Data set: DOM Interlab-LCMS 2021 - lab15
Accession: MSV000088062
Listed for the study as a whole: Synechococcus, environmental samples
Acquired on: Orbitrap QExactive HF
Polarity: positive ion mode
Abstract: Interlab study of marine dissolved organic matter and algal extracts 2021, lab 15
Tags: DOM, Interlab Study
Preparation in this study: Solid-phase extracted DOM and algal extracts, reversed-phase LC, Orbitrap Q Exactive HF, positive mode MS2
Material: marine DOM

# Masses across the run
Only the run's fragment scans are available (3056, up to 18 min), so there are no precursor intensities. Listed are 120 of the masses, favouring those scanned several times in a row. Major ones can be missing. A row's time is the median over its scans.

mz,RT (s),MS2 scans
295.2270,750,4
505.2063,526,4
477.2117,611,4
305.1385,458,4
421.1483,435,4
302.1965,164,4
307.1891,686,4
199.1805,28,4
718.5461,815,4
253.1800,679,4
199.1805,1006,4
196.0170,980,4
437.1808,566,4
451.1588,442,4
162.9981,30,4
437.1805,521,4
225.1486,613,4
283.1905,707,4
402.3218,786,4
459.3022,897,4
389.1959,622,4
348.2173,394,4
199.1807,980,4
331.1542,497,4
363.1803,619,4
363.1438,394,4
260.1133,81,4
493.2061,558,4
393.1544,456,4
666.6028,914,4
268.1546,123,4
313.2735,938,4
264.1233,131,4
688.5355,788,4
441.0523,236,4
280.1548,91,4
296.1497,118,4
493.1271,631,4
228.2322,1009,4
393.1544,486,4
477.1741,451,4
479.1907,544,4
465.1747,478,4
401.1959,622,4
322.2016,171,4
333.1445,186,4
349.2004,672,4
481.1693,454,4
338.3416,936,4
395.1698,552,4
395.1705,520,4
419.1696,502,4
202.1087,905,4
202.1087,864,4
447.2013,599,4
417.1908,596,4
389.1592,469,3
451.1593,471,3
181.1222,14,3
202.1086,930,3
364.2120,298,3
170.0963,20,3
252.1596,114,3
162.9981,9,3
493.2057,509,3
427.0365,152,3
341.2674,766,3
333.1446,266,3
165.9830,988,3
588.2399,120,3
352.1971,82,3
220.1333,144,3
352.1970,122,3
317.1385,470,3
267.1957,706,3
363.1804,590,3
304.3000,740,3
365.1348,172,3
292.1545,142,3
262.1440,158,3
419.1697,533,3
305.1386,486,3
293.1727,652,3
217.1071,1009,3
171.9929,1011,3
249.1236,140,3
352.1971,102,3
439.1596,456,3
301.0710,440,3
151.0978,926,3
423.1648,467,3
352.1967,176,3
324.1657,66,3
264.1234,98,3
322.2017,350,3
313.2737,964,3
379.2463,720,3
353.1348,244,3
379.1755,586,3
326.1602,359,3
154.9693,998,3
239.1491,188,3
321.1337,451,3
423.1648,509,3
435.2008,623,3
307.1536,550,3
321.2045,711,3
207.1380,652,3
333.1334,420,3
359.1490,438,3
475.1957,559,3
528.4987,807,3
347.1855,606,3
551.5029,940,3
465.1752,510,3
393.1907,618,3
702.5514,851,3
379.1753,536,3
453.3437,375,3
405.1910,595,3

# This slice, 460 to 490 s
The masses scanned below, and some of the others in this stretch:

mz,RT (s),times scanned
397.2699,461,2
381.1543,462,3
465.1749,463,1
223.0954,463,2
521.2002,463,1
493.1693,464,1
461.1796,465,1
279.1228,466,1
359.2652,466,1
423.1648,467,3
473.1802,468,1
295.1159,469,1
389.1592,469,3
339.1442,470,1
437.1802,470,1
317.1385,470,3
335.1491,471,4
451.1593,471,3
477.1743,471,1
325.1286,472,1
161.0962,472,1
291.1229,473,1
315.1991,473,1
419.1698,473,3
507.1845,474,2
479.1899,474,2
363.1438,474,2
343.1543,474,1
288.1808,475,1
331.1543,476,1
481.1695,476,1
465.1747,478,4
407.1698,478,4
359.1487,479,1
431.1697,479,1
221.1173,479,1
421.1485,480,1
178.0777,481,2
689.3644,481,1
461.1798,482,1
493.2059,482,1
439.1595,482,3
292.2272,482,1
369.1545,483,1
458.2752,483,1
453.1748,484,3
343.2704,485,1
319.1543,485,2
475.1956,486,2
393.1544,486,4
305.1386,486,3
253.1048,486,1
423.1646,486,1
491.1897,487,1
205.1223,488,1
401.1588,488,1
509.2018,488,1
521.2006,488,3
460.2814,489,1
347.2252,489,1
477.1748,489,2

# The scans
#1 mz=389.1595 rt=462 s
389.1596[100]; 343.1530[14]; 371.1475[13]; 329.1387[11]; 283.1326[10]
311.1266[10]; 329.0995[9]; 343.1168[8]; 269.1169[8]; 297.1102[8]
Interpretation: Ion formula C21H25O7+; adduct and structure open.

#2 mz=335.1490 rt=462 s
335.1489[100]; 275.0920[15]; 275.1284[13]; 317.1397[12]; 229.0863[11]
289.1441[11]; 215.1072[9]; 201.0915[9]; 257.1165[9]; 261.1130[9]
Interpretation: Ion formula C18H23O6+; adduct and structure open. (p = 0.99).
Fragment ions: 201.0915 C13H13O2+ | 215.1072 C14H15O2+ | 229.0863 C14H13O3+ | 261.1130 C15H17O4+ loss of C3H6O2 | 275.0920 C15H15O5+ loss of C3H8O | 275.1284 C16H19O4+ loss of C2H4O2 | 289.1441 C17H21O4+ loss of CH2O2 | 317.1397 C18H21O5+ loss of H2O | 335.1489 precursor

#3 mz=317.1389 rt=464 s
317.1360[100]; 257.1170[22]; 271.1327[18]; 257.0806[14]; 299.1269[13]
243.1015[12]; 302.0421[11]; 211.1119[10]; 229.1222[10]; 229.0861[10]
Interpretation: No confident formula. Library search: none.

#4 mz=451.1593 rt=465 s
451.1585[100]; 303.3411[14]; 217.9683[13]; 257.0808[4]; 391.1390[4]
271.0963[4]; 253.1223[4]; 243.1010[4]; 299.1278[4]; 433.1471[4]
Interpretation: Neutral losses: C2H4O2 to 391.1390, C6H12O6 to 271.0963. No confident formula. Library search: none.

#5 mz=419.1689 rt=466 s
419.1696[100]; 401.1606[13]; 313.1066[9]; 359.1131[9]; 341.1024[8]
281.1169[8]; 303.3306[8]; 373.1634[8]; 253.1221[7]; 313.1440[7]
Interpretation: Ion formula C22H27O8+; adduct and structure open. This scan alone may not settle the call. (p = 0.95).
Fragment ions: 313.1440 C19H21O4+ | 341.1024 C19H17O6+ | 359.1131 C19H19O7+ loss of C3H8O | 401.1606 C22H25O7+ loss of H2O | 419.1696 precursor

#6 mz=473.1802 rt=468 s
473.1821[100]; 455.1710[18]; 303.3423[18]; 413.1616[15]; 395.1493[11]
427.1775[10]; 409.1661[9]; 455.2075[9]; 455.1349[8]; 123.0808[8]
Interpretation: Ion formula C25H29O9+; adduct and structure open. (p = 0.90).
Fragment ions: 123.0808 C8H11O+ | 395.1493 C23H23O6+ loss of C2H6O3 | 409.1661 C24H25O6+ loss of CH2O2 + H2O | 413.1616 C23H25O7+ loss of C2H4O2 | 427.1775 C24H27O7+ loss of CH2O2 | 455.1710 C25H27O8+ loss of H2O | 473.1821 precursor
Structure candidates for C25H28O9 [M+H]+, most likely first: 7% Dhilirolide A, CC1OC(=O)C23C4(C)CC5OC56C(=CC(=O)OC6(C)C)C45CC(C)(C4(O)OC5(C)OC142)C31CO1 | 5% Penicianstinoid B, C=C1C2(C=CC(=O)OC2(C)C)CC(O)C2(C)C13OC14C(=O)OC(C)(C(=C)C12C(=O)OC4C)C3O | 88% none of these

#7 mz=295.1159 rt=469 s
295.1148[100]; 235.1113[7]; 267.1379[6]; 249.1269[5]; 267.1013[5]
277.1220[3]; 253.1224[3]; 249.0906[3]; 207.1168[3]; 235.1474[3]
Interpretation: No confident formula. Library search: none.

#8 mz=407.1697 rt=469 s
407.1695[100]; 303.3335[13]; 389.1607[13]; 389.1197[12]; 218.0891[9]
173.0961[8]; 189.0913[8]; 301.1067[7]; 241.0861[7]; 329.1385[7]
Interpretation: Ion C21H27O8+, likely [M+H]+ of C21H26O8; structure open. (p = 0.77).
Fragment ions: 173.0961 C12H13O+ | 189.0913 C12H13O2+ | 241.0861 C15H13O3+ | 329.1385 C19H21O5+ loss of C2H6O3 | 389.1607 C21H25O7+ loss of H2O | 407.1695 precursor
Structure candidates for C21H26O8 [M+H]+, most likely first: 38% Ailantinol A, COC(=O)C(C)C1CC(=O)OC2CC3C(C)=CC(=O)C(O)C3(C)C3C(=O)OCC213 | 5% COC(=O)C1(C)CCCC2(C)C1=C(O)C(=O)c1c(O)c(CC(C)O)c(O)c(O)c12 | 4% COC(=O)CC1C(C)C(=O)OC2CC3C(C)=CC(=O)C(O)C3(C)C3C(=O)OCC213 | 53% none of these

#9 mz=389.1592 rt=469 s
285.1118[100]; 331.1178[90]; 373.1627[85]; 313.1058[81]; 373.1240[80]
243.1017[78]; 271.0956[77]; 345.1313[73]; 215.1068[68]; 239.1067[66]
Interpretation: Likely metal adduct ion. (p = 0.68)

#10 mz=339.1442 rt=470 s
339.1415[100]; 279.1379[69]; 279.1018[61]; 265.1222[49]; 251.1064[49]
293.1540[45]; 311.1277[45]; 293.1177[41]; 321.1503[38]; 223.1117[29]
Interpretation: Ion formula C17H23O7+; adduct and structure open. Another ion of the same compound would help confirm this.

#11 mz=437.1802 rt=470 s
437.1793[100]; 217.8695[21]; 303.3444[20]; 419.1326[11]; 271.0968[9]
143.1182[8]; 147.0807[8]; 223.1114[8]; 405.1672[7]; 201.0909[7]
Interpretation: Low-mass fragments fit 143.1182 C7H15N2O+. No confident formula. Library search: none.

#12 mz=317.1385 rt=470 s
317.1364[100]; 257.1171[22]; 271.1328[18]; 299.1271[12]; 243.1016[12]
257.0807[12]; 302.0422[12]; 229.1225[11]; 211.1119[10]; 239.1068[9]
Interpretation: Neutral losses: CH2O2 to 271.1328, C2H4O2 to 257.1171. No confident formula. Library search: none.

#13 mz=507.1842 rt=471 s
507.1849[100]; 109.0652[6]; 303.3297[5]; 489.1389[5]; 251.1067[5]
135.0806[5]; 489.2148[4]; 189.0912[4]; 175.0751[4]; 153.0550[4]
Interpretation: Tentative composition C23H32NaO11+. (p = 0.56).
Fragment ions: 109.0652 C7H9O+ | 135.0806 C9H11O+ | 153.0550 C8H9O3+ | 175.0751 C11H11O2+ | 189.0912 C12H13O2+ | 251.1067 C17H15O2+ | 507.1849 precursor

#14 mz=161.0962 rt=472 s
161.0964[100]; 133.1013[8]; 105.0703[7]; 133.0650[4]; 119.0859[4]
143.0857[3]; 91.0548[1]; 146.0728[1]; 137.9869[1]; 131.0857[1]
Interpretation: Ion formula C11H13O+; adduct and structure open. (p = 1.00).
Fragment ions: 91.0548 C7H7+ loss of C4H6O | 105.0703 C8H9+ loss of C3H4O | 119.0859 C9H11+ loss of C2H2O | 131.0857 C10H11+ loss of CH2O | 133.0650 C9H9O+ loss of C2H4 | 133.1013 C10H13+ loss of CO | 143.0857 C11H11+ loss of H2O | 146.0728 C10H10O+• | 161.0964 precursor

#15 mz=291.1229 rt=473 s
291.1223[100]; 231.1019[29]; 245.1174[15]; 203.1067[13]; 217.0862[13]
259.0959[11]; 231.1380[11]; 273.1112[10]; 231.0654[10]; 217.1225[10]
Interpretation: Ion formula C16H19O5+; adduct and structure open. (p = 1.00).
Fragment ions: 203.1067 C13H15O2+ loss of C3H4O3 | 217.0862 C13H13O3+ loss of C3H6O2 | 217.1225 C14H17O2+ loss of C2H2O3 | 231.0654 C13H11O4+ loss of C3H8O | 231.1019 C14H15O3+ loss of C2H4O2 | 245.1174 C15H17O3+ loss of CH2O2 | 291.1223 precursor

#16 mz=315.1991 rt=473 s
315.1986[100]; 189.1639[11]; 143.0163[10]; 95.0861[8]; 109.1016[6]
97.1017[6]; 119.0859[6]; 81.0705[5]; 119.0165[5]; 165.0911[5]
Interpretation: Candidate ion formulas, none certain: C17H31O3S+, score 0.88. Assuming C17H31O3S+: peaks explained: 189.1639 C14H21+, 165.0911 C10H13O2+, 143.0163 C6H7O2S+, 119.0859 C9H11+, 119.0165 C4H7O2S+, 109.1016 C8H13+, 97.1017 C7H13+, 95.0861 C7H11+, 81.0705 C6H9+. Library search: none.

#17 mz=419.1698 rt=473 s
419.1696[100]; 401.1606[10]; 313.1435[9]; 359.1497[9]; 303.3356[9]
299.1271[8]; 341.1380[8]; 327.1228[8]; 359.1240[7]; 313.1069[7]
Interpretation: Ion formula C22H27O8+; adduct and structure open. (p = 0.98).
Fragment ions: 313.1069 C18H17O5+ | 313.1435 C19H21O4+ | 327.1228 C19H19O5+ loss of C3H8O3 | 359.1497 C20H23O6+ loss of C2H4O2 | 401.1606 C22H25O7+ loss of H2O | 419.1696 precursor

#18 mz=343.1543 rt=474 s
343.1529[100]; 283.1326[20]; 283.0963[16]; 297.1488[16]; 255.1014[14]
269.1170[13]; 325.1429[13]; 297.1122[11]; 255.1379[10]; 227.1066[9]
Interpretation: Neutral losses: CH2O2 to 297.1488, C2H6O to 297.1122. No confident formula. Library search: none.

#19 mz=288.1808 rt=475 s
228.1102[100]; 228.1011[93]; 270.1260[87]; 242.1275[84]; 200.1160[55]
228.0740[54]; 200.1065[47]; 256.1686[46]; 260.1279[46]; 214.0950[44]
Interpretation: No confident formula. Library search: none.

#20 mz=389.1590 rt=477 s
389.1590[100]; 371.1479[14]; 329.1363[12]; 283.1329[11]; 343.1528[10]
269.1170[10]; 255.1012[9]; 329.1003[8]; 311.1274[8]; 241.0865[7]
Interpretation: Ion formula C21H25O7+; adduct and structure open.

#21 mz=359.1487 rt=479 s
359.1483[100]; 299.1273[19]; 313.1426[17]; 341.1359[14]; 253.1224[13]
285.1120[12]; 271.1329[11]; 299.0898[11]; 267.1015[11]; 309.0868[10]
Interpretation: Ion formula C20H23O6+; adduct and structure open. (p = 1.00).
Fragment ions: 253.1224 C17H17O2+ | 267.1015 C17H15O3+ loss of C3H8O3 | 271.1329 C17H19O3+ loss of C3H4O3 | 285.1120 C17H17O4+ loss of C3H6O2 | 359.1483 precursor

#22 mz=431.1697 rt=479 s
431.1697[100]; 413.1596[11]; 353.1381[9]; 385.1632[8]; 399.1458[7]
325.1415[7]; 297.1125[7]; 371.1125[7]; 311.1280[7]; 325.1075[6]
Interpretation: Ion C23H27O8+, likely [M+H]+ of C23H26O8; structure open. (p = 0.83).
Fragment ions: 297.1125 C18H17O4+ | 311.1280 C19H19O4+ | 325.1075 C19H17O5+ | 371.1125 C20H19O7+ loss of C3H8O | 399.1458 C22H23O7+ loss of CH4O | 413.1596 C23H25O7+ loss of H2O | 431.1697 precursor

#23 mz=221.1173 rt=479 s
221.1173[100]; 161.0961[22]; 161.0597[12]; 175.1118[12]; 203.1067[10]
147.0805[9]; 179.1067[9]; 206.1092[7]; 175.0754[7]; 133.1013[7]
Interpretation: Ion formula C13H17O3+; adduct and structure open. (p = 1.00).
Fragment ions: 133.1013 C10H13+ loss of C3H4O3 | 147.0805 C10H11O+ loss of C3H6O2 | 161.0597 C10H9O2+ loss of C3H8O | 161.0961 C11H13O+ loss of C2H4O2 | 175.0754 C11H11O2+ loss of C2H6O | 175.1118 C12H15O+ loss of CH2O2 | 179.1067 C11H15O2+ loss of C2H2O | 203.1067 C13H15O2+ loss of H2O | 221.1173 precursor

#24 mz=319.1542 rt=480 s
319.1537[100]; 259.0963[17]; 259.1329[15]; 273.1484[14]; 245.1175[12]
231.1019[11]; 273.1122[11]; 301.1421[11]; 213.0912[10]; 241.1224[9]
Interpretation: Ion formula C18H23O5+; adduct and structure open. (p = 0.99).
Fragment ions: 213.0912 C14H13O2+ | 231.1019 C14H15O3+ loss of C4H8O2 | 241.1224 C16H17O2+ loss of C2H6O3 | 245.1175 C15H17O3+ loss of C3H6O2 | 259.1329 C16H19O3+ loss of C2H4O2 | 273.1122 C16H17O4+ loss of C2H6O | 273.1484 C17H21O3+ loss of CH2O2 | 319.1537 precursor

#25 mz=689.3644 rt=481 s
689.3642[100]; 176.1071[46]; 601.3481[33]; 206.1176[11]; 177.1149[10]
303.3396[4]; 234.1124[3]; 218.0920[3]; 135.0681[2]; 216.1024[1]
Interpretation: Candidate ion formulas, none certain: C36H53N2O11+, score 0.14. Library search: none.

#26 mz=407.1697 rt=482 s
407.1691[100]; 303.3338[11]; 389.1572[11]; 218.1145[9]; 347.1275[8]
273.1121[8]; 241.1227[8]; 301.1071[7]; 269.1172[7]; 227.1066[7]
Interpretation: Ion C21H27O8+, likely [M+H]+ of C21H26O8; structure open. (p = 0.80).
Fragment ions: 227.1066 C15H15O2+ | 241.1227 C16H17O2+ | 269.1172 C17H17O3+ | 273.1121 C16H17O4+ | 301.1071 C17H17O5+ | 407.1691 precursor
Structure candidates for C21H26O8 [M+H]+, most likely first: 38% Ailantinol A, COC(=O)C(C)C1CC(=O)OC2CC3C(C)=CC(=O)C(O)C3(C)C3C(=O)OCC213 | 3% COC(=O)CC1C(C)C(=O)OC2CC3C(C)=CC(=O)C(O)C3(C)C3C(=O)OCC213 | 59% none of these

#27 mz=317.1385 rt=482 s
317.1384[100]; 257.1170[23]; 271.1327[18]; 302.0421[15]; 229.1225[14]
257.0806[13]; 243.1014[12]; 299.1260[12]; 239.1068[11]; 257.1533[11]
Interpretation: Ion formula C18H21O5+; adduct and structure open. (p = 1.00).
Fragment ions: 229.1225 C15H17O2+ loss of C3H4O3 | 239.1068 C16H15O2+ loss of C2H6O3 | 243.1014 C15H15O3+ loss of C3H6O2 | 317.1384 precursor

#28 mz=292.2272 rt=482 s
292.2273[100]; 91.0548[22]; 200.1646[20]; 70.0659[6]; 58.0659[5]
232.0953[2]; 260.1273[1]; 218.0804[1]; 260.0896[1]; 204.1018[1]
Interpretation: Ion C18H30NO2+, likely [M]+ of C18H30NO2; structure open. (p = 0.89).
Fragment ions: 58.0659 C3H8N+ | 70.0659 C4H8N+ | 91.0548 C7H7+ | 200.1646 C11H22NO2+ loss of C7H8 | 292.2273 precursor
Structure candidates for C18H30NO2 [M]+, most likely first: 13% C[N+](C)(CCCCCCCCC(=O)O)Cc1ccccc1 (in silico) | 87% none of these

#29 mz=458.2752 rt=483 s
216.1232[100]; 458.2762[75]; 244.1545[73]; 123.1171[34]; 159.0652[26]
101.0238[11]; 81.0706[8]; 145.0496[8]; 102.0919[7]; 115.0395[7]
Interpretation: Tentatively CCCOC(=O)CCC(=O)OC1CC(C)(C)N(CCOC(=O)CCC(=O)OC)C(C)(C)C1 (C23H39NO8, [M+H]+). (p = 0.63).
Fragment ions: 81.0706 C6H9+ | 101.0238 C4H5O3+ | 102.0919 C5H12NO+ | 115.0395 C5H7O3+ | 123.1171 C9H15+ | 145.0496 C6H9O4+ | 159.0652 C7H11O4+ | 216.1232 C10H18NO4+ | 244.1545 C12H22NO4+ | 458.2762 precursor
Structure candidates for C23H39NO8 [M+H]+, most likely first: 63% CCCOC(=O)CCC(=O)OC1CC(C)(C)N(CCOC(=O)CCC(=O)OC)C(C)(C)C1 | 37% none of these

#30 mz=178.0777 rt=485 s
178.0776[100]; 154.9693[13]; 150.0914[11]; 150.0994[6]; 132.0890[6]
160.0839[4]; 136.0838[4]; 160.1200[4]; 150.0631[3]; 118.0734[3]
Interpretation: No confident formula. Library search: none.

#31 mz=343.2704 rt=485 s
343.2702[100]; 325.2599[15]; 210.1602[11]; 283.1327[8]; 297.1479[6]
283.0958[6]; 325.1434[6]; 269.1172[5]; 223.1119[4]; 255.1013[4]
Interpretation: Neutral losses: H2O to 325.2599. No confident formula. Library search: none.

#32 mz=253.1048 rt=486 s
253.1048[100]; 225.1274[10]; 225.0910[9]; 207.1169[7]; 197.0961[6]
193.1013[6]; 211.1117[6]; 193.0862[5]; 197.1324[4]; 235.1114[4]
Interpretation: Likely calcium adduct ion: CaC11H21N2S+. (p = 0.59)

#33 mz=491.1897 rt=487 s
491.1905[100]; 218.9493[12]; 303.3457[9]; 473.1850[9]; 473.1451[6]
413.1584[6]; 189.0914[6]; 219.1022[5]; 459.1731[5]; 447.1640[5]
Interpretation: Tentative composition C25H31O10+. This scan alone may not settle the call.

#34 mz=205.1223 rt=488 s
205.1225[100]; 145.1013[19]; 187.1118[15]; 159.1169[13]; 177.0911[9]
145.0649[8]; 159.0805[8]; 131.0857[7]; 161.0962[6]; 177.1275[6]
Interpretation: Ion formula C13H17O2+; adduct and structure open. (p = 1.00).
Fragment ions: 131.0857 C10H11+ loss of C3H6O2 | 145.0649 C10H9O+ loss of C3H8O | 145.1013 C11H13+ loss of C2H4O2 | 159.0805 C11H11O+ loss of C2H6O | 159.1169 C12H15+ loss of CH2O2 | 161.0962 C11H13O+ loss of C2H4O | 177.0911 C11H13O2+ loss of C2H4 | 177.1275 C12H17O+ loss of CO | 187.1118 C13H15O+ loss of H2O | 205.1225 precursor

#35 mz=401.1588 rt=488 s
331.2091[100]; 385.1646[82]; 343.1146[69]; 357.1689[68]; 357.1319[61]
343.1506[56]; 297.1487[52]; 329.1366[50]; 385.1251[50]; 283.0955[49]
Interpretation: Tentative composition C22H25O7+. This scan alone may not settle the call.

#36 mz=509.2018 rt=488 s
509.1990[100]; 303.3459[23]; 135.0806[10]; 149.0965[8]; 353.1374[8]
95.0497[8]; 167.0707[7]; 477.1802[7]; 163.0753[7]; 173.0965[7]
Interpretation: Low-mass fragments fit 149.0965 C10H13O+, 135.0806 C9H11O+, 95.0497 C6H7O+. No confident formula. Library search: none.

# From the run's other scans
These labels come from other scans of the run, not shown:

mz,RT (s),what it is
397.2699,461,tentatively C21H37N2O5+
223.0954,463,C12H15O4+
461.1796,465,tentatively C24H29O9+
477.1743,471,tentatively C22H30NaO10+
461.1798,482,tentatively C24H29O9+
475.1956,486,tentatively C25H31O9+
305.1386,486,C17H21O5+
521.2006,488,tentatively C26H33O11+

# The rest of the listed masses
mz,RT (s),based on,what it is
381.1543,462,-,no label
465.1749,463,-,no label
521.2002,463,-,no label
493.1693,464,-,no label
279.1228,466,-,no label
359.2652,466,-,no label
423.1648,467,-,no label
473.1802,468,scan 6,C25H29O9+
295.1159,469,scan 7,no label
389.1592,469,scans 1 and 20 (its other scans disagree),probably C21H25O7+
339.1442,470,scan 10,probably C17H23O7+
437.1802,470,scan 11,no label
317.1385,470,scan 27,C18H21O5+
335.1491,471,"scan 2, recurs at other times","C18H23O6+ (perhaps background, or a peak's tail)"
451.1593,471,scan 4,no label
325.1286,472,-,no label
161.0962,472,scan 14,C11H13O+
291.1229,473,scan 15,C16H19O5+
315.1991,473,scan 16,no label
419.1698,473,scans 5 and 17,probably C22H27O8+
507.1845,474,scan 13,tentatively C23H32NaO11+
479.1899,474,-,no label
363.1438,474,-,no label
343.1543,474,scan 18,no label
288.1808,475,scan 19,no label
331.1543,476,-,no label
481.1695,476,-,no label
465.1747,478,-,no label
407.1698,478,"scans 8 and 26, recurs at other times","probably C21H26O8 [M+H]+ (perhaps background, or a peak's tail)"
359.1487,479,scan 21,C20H23O6+
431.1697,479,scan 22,probably C23H26O8 [M+H]+
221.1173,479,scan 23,C13H17O3+
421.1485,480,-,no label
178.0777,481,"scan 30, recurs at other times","no label (perhaps background, or a peak's tail)"
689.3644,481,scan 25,no label
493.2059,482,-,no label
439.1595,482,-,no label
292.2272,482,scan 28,probably C18H30NO2 [M]+
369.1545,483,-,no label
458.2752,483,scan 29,"tentatively CCCOC(=O)CCC(=O)OC1CC(C)(C)N(CCOC(=O)CCC(=O)OC)C(C)(C)C1, C23H39NO8 [M+H]+, usually a lab contaminant"
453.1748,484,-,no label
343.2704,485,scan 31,no label
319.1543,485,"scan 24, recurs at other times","C18H23O5+ (perhaps background, or a peak's tail)"
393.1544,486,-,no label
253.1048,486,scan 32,probably a calcium adduct ion
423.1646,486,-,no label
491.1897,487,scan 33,tentatively C25H31O10+
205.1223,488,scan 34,C13H17O2+
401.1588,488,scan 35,tentatively C22H25O7+
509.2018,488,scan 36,no label
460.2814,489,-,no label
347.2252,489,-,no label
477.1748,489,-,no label